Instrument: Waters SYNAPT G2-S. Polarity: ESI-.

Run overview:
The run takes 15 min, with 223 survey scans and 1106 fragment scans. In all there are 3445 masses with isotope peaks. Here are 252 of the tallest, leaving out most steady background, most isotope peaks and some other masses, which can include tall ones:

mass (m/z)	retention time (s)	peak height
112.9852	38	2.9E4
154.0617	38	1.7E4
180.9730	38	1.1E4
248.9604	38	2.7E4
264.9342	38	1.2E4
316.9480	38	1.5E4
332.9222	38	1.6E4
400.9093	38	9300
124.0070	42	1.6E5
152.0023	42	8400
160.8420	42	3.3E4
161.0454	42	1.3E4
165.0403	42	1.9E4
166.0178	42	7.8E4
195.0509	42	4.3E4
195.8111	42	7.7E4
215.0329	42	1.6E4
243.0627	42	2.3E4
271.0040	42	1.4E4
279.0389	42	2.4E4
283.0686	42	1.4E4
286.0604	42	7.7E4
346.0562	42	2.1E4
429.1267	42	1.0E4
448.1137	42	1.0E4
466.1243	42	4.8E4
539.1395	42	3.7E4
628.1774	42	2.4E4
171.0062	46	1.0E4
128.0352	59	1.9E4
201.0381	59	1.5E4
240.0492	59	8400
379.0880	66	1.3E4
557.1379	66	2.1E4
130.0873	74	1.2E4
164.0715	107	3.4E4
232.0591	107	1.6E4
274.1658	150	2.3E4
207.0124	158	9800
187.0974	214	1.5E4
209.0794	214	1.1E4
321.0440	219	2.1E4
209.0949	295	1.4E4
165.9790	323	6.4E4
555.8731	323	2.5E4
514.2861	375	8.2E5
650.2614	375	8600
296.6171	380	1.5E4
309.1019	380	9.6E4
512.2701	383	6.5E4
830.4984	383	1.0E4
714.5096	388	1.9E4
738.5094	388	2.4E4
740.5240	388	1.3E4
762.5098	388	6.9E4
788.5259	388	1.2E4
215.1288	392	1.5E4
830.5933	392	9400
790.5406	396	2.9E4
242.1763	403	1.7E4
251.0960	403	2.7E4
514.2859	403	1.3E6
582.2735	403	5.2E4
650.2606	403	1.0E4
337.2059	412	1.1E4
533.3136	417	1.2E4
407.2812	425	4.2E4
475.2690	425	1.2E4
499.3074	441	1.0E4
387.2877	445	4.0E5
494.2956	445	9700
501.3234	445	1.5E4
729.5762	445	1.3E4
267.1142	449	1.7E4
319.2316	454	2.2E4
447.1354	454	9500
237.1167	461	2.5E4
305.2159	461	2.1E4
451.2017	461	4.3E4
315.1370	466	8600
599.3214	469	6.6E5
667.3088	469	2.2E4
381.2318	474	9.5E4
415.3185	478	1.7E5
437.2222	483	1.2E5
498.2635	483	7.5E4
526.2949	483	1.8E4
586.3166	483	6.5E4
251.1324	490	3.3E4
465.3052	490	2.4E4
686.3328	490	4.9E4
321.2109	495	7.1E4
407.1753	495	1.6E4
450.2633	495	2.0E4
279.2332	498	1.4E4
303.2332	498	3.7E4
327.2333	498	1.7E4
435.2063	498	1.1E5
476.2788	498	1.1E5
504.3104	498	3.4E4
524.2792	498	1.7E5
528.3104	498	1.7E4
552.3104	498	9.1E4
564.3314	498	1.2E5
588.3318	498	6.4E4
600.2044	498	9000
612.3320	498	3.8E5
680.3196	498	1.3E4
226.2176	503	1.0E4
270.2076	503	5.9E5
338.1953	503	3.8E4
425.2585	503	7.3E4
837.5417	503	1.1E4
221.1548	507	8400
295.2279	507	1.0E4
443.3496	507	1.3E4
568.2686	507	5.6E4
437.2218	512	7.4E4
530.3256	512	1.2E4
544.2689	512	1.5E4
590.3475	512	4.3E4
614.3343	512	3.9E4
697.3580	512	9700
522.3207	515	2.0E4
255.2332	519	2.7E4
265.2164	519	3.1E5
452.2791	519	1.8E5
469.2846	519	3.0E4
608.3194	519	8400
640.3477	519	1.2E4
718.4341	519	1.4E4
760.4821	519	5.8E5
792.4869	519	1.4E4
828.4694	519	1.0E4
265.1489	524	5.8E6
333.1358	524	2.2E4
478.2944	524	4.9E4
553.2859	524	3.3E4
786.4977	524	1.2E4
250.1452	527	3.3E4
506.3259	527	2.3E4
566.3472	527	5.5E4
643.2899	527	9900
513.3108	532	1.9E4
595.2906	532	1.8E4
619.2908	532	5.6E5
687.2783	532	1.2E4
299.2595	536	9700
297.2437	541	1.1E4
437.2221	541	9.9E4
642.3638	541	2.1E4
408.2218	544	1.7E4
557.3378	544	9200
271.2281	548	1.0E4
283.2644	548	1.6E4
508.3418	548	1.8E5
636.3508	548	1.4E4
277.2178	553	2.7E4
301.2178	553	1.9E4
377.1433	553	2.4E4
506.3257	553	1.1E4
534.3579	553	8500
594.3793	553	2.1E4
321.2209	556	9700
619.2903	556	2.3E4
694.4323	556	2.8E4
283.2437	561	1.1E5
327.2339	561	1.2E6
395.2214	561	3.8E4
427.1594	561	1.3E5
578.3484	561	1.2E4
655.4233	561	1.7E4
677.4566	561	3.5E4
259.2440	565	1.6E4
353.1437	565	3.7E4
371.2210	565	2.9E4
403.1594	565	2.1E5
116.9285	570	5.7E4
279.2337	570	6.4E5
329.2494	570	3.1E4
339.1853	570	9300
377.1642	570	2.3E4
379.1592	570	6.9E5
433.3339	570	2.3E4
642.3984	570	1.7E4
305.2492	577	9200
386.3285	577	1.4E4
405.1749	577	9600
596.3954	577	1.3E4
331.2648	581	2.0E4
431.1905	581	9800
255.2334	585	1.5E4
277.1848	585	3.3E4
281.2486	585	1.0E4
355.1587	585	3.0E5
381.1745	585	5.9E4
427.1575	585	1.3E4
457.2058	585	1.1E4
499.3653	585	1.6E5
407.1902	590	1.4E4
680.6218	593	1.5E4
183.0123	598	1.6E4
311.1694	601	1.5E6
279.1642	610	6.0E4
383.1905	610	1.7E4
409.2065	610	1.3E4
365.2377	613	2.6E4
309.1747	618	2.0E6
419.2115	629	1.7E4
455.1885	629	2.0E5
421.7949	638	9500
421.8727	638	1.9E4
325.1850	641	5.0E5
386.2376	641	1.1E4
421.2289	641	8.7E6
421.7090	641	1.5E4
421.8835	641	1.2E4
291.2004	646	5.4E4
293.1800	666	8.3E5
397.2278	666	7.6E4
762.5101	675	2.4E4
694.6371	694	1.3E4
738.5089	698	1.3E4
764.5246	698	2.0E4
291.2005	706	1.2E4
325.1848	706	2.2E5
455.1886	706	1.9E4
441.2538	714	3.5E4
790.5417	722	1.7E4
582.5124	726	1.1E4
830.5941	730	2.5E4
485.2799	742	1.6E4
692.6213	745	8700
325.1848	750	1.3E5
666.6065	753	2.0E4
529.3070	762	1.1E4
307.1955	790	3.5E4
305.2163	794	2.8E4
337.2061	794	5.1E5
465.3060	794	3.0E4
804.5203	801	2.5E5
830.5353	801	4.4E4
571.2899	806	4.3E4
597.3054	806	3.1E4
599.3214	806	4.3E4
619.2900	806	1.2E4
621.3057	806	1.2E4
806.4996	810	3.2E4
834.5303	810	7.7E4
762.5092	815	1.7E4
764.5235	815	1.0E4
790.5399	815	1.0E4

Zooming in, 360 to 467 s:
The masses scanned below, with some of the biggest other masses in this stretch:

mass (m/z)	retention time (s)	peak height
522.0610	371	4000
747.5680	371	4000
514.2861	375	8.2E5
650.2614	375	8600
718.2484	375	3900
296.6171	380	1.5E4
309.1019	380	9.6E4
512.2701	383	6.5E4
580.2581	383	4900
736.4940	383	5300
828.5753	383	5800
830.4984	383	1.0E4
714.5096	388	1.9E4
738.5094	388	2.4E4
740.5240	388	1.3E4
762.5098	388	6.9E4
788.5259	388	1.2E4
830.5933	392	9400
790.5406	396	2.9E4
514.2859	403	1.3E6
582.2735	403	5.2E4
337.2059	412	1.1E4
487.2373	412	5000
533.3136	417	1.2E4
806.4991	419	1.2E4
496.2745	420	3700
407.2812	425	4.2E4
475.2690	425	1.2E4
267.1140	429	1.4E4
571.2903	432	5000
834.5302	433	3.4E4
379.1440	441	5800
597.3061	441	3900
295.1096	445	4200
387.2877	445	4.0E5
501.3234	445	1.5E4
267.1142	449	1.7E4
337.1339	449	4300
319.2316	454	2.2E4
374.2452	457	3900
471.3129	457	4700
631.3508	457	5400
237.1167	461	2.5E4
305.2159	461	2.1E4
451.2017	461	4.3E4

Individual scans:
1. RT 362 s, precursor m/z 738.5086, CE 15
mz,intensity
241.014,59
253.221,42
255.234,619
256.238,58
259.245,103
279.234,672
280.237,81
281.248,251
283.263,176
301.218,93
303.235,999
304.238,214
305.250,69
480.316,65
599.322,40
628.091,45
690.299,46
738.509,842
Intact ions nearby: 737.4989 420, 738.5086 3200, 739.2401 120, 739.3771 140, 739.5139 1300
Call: Likely formula C41H74NO8P ([M-H]-, ion C41H73NO8P-). Estimated probability 0.99.
Peak assignments: 738.509 = C41H73NO8P- (precursor); 305.250 = C20H33O2-; 301.218 = C20H29O2-; 283.263 = C18H35O2-; 279.234 = C18H31O2-

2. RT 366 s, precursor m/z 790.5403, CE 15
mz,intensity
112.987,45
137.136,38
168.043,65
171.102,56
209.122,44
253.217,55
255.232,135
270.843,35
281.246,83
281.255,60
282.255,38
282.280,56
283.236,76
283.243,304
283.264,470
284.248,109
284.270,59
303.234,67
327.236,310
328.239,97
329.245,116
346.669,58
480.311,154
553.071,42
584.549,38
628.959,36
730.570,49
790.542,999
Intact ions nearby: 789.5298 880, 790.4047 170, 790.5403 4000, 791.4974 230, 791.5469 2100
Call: Ion formula probably C45H77NO8P-. The call may need more than this one scan. Estimated probability 0.71.
Peak assignments: 790.542 = C45H77NO8P- (precursor); 303.234 = C20H31O2-; 283.264 = C18H35O2-; 283.243 = C21H31-; 282.280 = C18H36NO-; 253.217 = C16H29O2-; 171.102 = C9H15O3-; 168.043 = C4H11NO4P-

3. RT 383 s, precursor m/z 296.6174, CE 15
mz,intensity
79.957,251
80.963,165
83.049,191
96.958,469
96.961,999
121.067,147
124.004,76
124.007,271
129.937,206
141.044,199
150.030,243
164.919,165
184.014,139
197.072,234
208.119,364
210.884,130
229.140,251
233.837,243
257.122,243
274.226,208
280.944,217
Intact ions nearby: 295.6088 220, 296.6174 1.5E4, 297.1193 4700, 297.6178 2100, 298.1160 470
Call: Reads as multiply charged ion. This ion alone may not settle the call. Estimated probability 0.90.

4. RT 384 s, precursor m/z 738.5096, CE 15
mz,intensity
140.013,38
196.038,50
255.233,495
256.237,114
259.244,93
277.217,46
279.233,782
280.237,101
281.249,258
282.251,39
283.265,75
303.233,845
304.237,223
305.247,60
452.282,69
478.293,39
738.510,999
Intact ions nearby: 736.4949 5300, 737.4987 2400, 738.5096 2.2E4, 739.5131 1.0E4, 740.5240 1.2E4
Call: Fragments are those of a phosphatidylethanolamine. Mass fits PE 36:4, C41H74NO8P, as [M-H]-.
Peak assignments: 738.510 = C41H73NO8P- (precursor); 478.293 = C23H45NO7P-; 303.233 = C20H31O2-; 283.265 = C18H35O2-; 281.249 = C18H33O2-; 279.233 = C18H31O2-; 277.217 = C18H29O2-; 259.244 = C19H31-; 255.233 = C16H31O2-; 196.038 = C5H11NO5P-

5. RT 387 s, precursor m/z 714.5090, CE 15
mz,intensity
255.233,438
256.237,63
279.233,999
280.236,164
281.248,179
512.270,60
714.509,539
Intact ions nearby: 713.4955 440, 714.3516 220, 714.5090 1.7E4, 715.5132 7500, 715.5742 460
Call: Lipid: PE 16:0_18:2 (C39H74NO8P, [M-H]-). Double-bond positions are not determined.
Peak assignments: 714.509 = C39H73NO8P- (precursor); 281.248 = C18H33O2-; 279.233 = C18H31O2-; 255.233 = C16H31O2-

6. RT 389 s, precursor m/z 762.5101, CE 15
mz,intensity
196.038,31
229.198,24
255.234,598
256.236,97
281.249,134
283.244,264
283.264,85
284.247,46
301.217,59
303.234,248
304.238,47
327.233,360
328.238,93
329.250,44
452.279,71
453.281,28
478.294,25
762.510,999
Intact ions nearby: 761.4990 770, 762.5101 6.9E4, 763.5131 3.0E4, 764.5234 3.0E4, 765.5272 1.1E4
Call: [M-H]- of PE 16:0_22:6, C43H74NO8P (rule-based lipid annotation). Double-bond positions are not determined.
Peak assignments: 762.510 = C43H73NO8P- (precursor); 478.294 = C23H45NO7P-; 329.250 = C22H33O2-; 327.233 = C22H31O2-; 303.234 = C20H31O2-; 301.217 = C20H29O2-; 283.264 = C18H35O2-; 283.244 = C21H31-; 281.249 = C18H33O2-; 255.234 = C16H31O2-; 196.038 = C5H11NO5P-

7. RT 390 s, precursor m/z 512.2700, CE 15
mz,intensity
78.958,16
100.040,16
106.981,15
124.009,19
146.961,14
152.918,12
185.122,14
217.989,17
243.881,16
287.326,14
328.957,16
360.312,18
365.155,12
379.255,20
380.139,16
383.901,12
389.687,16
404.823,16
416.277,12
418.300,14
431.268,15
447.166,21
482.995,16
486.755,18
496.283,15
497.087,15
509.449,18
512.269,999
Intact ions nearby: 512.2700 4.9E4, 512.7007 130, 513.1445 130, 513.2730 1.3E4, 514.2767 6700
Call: Ion formula probably C26H42NO7S-.

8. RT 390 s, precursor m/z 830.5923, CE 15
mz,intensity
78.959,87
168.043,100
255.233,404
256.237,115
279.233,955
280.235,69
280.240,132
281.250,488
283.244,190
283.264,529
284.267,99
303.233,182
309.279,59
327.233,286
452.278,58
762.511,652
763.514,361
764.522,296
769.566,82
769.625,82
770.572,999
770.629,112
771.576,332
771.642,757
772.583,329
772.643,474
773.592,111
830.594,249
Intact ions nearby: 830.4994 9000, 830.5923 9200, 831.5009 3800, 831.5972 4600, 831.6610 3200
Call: The ion is C45H85NO10P-. Estimated probability 0.91. Class: Glycerophospholipids.
Peak assignments: 830.594 = C45H85NO10P- (precursor); 770.572 = C43H81NO8P- (C2H4O2 lost); 764.522 = C43H75NO8P-; 452.278 = C21H43NO7P-; 327.233 = C22H31O2-; 309.279 = C20H37O2-; 303.233 = C20H31O2-; 283.264 = C18H35O2-; 283.244 = C21H31-; 281.250 = C18H33O2-; 279.233 = C18H31O2-; 255.233 = C16H31O2-; 168.043 = C4H11NO4P-; 78.959 = O3P-

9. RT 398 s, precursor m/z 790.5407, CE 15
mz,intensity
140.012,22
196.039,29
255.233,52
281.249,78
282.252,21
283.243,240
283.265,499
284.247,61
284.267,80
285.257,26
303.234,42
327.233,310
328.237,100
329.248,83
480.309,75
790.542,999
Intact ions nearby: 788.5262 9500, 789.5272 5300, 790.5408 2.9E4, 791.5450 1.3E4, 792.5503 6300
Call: [M-H]- of PE 18:0_22:6, C45H78NO8P (rule-based lipid annotation).
Peak assignments: 790.542 = C45H77NO8P- (precursor); 480.309 = C23H47NO7P-; 329.248 = C22H33O2-; 327.233 = C22H31O2-; 303.234 = C20H31O2-; 283.265 = C18H35O2-; 283.243 = C21H31-; 281.249 = C18H33O2-; 255.233 = C16H31O2-; 196.039 = C5H11NO5P-; 140.012 = C2H7NO4P-

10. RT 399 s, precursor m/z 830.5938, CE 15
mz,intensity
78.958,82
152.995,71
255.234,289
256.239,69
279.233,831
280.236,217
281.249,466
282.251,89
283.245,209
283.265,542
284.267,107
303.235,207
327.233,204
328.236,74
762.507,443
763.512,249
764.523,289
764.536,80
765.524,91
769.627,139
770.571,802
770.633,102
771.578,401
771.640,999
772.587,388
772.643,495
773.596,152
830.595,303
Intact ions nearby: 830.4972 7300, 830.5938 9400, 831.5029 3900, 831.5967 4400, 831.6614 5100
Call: The ion is C45H85NO10P-. Estimated probability 0.95. The spectrum may be mixed.
Peak assignments: 830.595 = C45H85NO10P- (precursor); 772.587 = C43H83NO8P- (C2H2O2 lost); 771.578 = C43H82NO8P-•; 770.571 = C43H81NO8P- (C2H4O2 lost); 764.523 = C43H75NO8P-; 327.233 = C22H31O2-; 303.235 = C20H31O2-; 283.265 = C18H35O2-; 281.249 = C18H33O2-; 279.233 = C18H31O2-; 255.234 = C16H31O2-

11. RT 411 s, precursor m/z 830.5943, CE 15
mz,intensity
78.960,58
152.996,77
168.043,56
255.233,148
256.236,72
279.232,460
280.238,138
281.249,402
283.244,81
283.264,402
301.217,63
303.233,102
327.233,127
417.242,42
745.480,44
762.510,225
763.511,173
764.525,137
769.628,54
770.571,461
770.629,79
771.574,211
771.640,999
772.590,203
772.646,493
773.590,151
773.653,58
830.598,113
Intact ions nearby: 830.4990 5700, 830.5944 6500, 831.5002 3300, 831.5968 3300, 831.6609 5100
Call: The ion is C45H85NO10P-. The spectrum may be mixed.

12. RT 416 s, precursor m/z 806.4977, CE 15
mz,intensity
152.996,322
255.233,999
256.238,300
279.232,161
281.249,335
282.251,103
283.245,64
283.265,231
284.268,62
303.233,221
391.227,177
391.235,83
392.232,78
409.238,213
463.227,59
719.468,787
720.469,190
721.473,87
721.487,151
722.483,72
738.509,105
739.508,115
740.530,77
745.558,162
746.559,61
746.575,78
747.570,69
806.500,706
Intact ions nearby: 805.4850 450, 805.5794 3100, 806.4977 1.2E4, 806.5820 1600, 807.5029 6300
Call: PS 38:6, C44H74NO10P, [M-H]-; phosphatidylserine by its class-specific fragments.
Peak assignments: 806.500 = C44H73NO10P- (precursor); 719.468 = C41H68O8P- (C3H5NO2 lost); 463.227 = C25H36O6P-; 303.233 = C20H31O2-; 283.265 = C18H35O2-; 281.249 = C18H33O2-; 279.232 = C18H31O2-; 255.233 = C16H31O2-; 152.996 = C3H6O5P-

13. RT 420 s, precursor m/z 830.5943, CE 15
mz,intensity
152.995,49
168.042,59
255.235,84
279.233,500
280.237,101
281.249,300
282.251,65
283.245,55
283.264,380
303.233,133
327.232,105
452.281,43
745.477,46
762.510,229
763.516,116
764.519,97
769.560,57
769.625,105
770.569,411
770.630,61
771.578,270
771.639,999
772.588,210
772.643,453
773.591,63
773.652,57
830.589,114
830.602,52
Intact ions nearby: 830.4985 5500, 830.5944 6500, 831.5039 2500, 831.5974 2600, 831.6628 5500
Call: The ion is C45H85NO10P-. Estimated probability 0.93. Class: Glycerophospholipids. The spectrum may be mixed.
Peak assignments: 830.602 = C45H85NO10P- (precursor); 830.589 = C45H85NO10P- (precursor); 772.588 = C43H83NO8P- (C2H2O2 lost); 771.578 = C43H82NO8P-•; 770.569 = C43H81NO8P- (C2H4O2 lost); 452.281 = C28H38NO4-; 303.233 = C20H31O2-; 283.264 = C18H35O2-; 281.249 = C18H33O2-; 279.233 = C18H31O2-; 168.042 = C4H11NO4P-; 152.995 = C3H6O5P-

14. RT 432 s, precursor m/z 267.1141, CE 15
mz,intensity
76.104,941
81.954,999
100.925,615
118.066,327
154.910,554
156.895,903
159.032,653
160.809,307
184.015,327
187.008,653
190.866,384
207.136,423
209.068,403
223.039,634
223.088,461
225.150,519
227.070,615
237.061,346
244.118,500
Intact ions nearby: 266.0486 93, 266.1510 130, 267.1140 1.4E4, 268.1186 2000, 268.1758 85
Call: Ion formula probably C16H15N2O2-. This scan alone may not settle the call. Some main peaks are unassigned, so the spectrum may be mixed.

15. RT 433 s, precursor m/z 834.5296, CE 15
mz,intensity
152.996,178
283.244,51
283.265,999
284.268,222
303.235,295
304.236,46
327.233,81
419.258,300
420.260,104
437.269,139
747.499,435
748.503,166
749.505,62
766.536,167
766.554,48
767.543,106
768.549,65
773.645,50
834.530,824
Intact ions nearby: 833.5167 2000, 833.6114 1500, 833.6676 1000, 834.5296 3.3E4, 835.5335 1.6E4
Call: Level 3: PS 18:0_22:6 | C46H78NO10P | [M-H]-. Double-bond positions are not determined.
Peak assignments: 834.530 = C46H77NO10P- (precursor); 747.499 = C43H72O8P- (C3H5NO2 lost); 419.258 = C21H40O6P-; 327.233 = C22H31O2-; 283.265 = C18H35O2-; 283.244 = C21H31-; 152.996 = C3H6O5P-

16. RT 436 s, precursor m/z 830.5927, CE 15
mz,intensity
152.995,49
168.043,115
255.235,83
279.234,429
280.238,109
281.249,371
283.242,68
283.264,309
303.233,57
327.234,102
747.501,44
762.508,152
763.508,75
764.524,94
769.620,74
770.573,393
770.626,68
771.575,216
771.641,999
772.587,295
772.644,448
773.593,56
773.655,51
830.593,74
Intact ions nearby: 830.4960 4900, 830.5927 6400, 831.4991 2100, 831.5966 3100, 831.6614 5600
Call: The ion is C45H85NO10P-. Estimated probability 0.93. The spectrum may be mixed.
Peak assignments: 830.593 = C45H85NO10P- (precursor); 772.587 = C43H83NO8P- (C2H2O2 lost); 770.573 = C43H81NO8P- (C2H4O2 lost); 764.524 = C43H75NO8P-; 327.234 = C22H31O2-; 303.233 = C20H31O2-; 283.264 = C18H35O2-; 283.242 = C21H31-; 281.249 = C18H33O2-; 279.234 = C18H31O2-; 168.043 = C4H11NO4P-; 152.995 = C3H6O5P-

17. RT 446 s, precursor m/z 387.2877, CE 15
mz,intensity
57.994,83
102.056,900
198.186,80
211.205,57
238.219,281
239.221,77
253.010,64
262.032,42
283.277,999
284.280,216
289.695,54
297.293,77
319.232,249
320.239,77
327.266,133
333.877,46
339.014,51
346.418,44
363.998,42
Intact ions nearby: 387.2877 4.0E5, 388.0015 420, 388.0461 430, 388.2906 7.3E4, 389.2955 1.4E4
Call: [M+HCOO]- of C19H38N2O3; a weak lead is Lauramidopropyl betaine, CCCCCCCCCCCC(=O)NCCC[N+](C)(C)CC(=O)[O-] or something close to it. Estimated probability 0.56.
Peak assignments: 327.266 = C18H35N2O3- (C2H4O2 lost); 297.293 = C18H37N2O- (C2H2O4 lost); 283.277 = C17H35N2O-; 238.219 = C15H28NO-; 198.186 = C12H24NO-; 102.056 = C4H8NO2-; 57.994 = CNO2-

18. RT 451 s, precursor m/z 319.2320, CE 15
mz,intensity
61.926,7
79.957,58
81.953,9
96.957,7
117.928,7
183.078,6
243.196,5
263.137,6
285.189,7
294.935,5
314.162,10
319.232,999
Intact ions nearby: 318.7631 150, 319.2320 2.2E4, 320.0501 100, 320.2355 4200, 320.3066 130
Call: Candidate ion formulas, none certain: C17H35O3S- 0.30.

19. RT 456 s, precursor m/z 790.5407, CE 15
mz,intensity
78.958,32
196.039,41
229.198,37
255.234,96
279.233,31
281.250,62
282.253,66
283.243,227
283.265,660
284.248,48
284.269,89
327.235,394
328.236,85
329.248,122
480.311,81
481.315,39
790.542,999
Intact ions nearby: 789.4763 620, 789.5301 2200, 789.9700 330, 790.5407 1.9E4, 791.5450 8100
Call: Fragments are those of a phosphatidylethanolamine. Mass fits PE 18:0_22:6, C45H78NO8P, as [M-H]-.
Peak assignments: 790.542 = C45H77NO8P- (precursor); 329.248 = C22H33O2-; 327.235 = C22H31O2-; 283.265 = C18H35O2-; 283.243 = C21H31-; 281.250 = C18H33O2-; 279.233 = C18H31O2-; 255.234 = C16H31O2-; 196.039 = C5H11NO5P-; 78.958 = O3P-

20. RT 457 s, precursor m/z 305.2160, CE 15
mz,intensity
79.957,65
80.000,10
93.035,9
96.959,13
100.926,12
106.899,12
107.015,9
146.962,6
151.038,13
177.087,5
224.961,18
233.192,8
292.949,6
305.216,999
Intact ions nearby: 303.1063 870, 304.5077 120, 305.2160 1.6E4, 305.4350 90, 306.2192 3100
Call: [M-H]- of C16H34O3S; a weak lead is 1-Hexadecanesulfonic acid, CCCCCCCCCCCCCCCCS(=O)(=O)O or something close to it.

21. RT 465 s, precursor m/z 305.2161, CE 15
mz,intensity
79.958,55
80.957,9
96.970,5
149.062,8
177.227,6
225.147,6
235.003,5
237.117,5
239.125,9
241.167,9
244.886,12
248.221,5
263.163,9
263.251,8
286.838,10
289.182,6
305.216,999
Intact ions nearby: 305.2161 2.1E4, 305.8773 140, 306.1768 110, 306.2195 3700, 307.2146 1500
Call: [M-H]- of C16H34O3S; a weak lead is 1-Hexadecanesulfonic acid, CCCCCCCCCCCCCCCCS(=O)(=O)O or something close to it.

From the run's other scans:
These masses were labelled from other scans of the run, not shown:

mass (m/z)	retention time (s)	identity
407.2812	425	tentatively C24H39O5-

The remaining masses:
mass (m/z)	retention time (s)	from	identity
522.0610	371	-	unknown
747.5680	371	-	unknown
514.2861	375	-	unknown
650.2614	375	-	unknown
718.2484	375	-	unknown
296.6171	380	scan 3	probably a multiply charged ion
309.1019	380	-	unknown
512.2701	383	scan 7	tentatively C26H42NO7S-
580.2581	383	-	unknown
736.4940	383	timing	probably [M+Na-2H]- of the molecule that gives 714.5096 (PE 16:0_18:2)
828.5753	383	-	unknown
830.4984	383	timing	probably [M-H+HCOONa]- of the molecule that gives 762.5098 (PE 16:0_22:6)
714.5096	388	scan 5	PE 16:0_18:2, C39H74NO8P [M-H]-
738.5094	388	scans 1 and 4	PE 36:4, C41H74NO8P [M-H]-
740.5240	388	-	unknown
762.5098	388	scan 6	PE 16:0_22:6, C43H74NO8P [M-H]-
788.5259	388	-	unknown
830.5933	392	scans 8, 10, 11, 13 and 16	C45H85NO10P-
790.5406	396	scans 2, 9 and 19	PE 18:0_22:6, C45H78NO8P [M-H]-
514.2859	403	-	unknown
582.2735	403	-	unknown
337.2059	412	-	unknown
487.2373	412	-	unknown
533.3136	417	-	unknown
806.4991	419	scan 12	PS 38:6, C44H74NO10P [M-H]-
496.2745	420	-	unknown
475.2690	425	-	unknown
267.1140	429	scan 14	tentatively C16H15N2O2- (the spectrum may be mixed)
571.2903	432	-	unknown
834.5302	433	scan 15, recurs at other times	PS 18:0_22:6, C46H78NO10P [M-H]- (perhaps background, or a peak's tail)
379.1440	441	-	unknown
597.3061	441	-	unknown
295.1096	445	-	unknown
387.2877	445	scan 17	tentatively Lauramidopropyl betaine or an isomer, C19H38N2O3 [M+HCOO]-, usually a lab contaminant
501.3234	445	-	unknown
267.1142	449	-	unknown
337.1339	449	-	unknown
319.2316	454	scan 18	unknown
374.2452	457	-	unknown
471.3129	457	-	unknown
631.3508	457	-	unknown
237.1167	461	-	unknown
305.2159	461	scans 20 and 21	tentatively 1-Hexadecanesulfonic acid or an isomer, C16H34O3S [M-H]-, usually a lab contaminant
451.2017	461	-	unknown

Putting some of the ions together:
- At 388 s, 2 masses probably come from one molecule, PE 16:0_22:6 (C43H74NO8P): 762.5098 [M-H]- and 830.4984 [M-H+HCOONa]-.
- At 388 s, 2 masses probably come from one molecule, PE 16:0_18:2 (C39H74NO8P): 714.5096 [M-H]- and 736.4940 [M+Na-2H]-.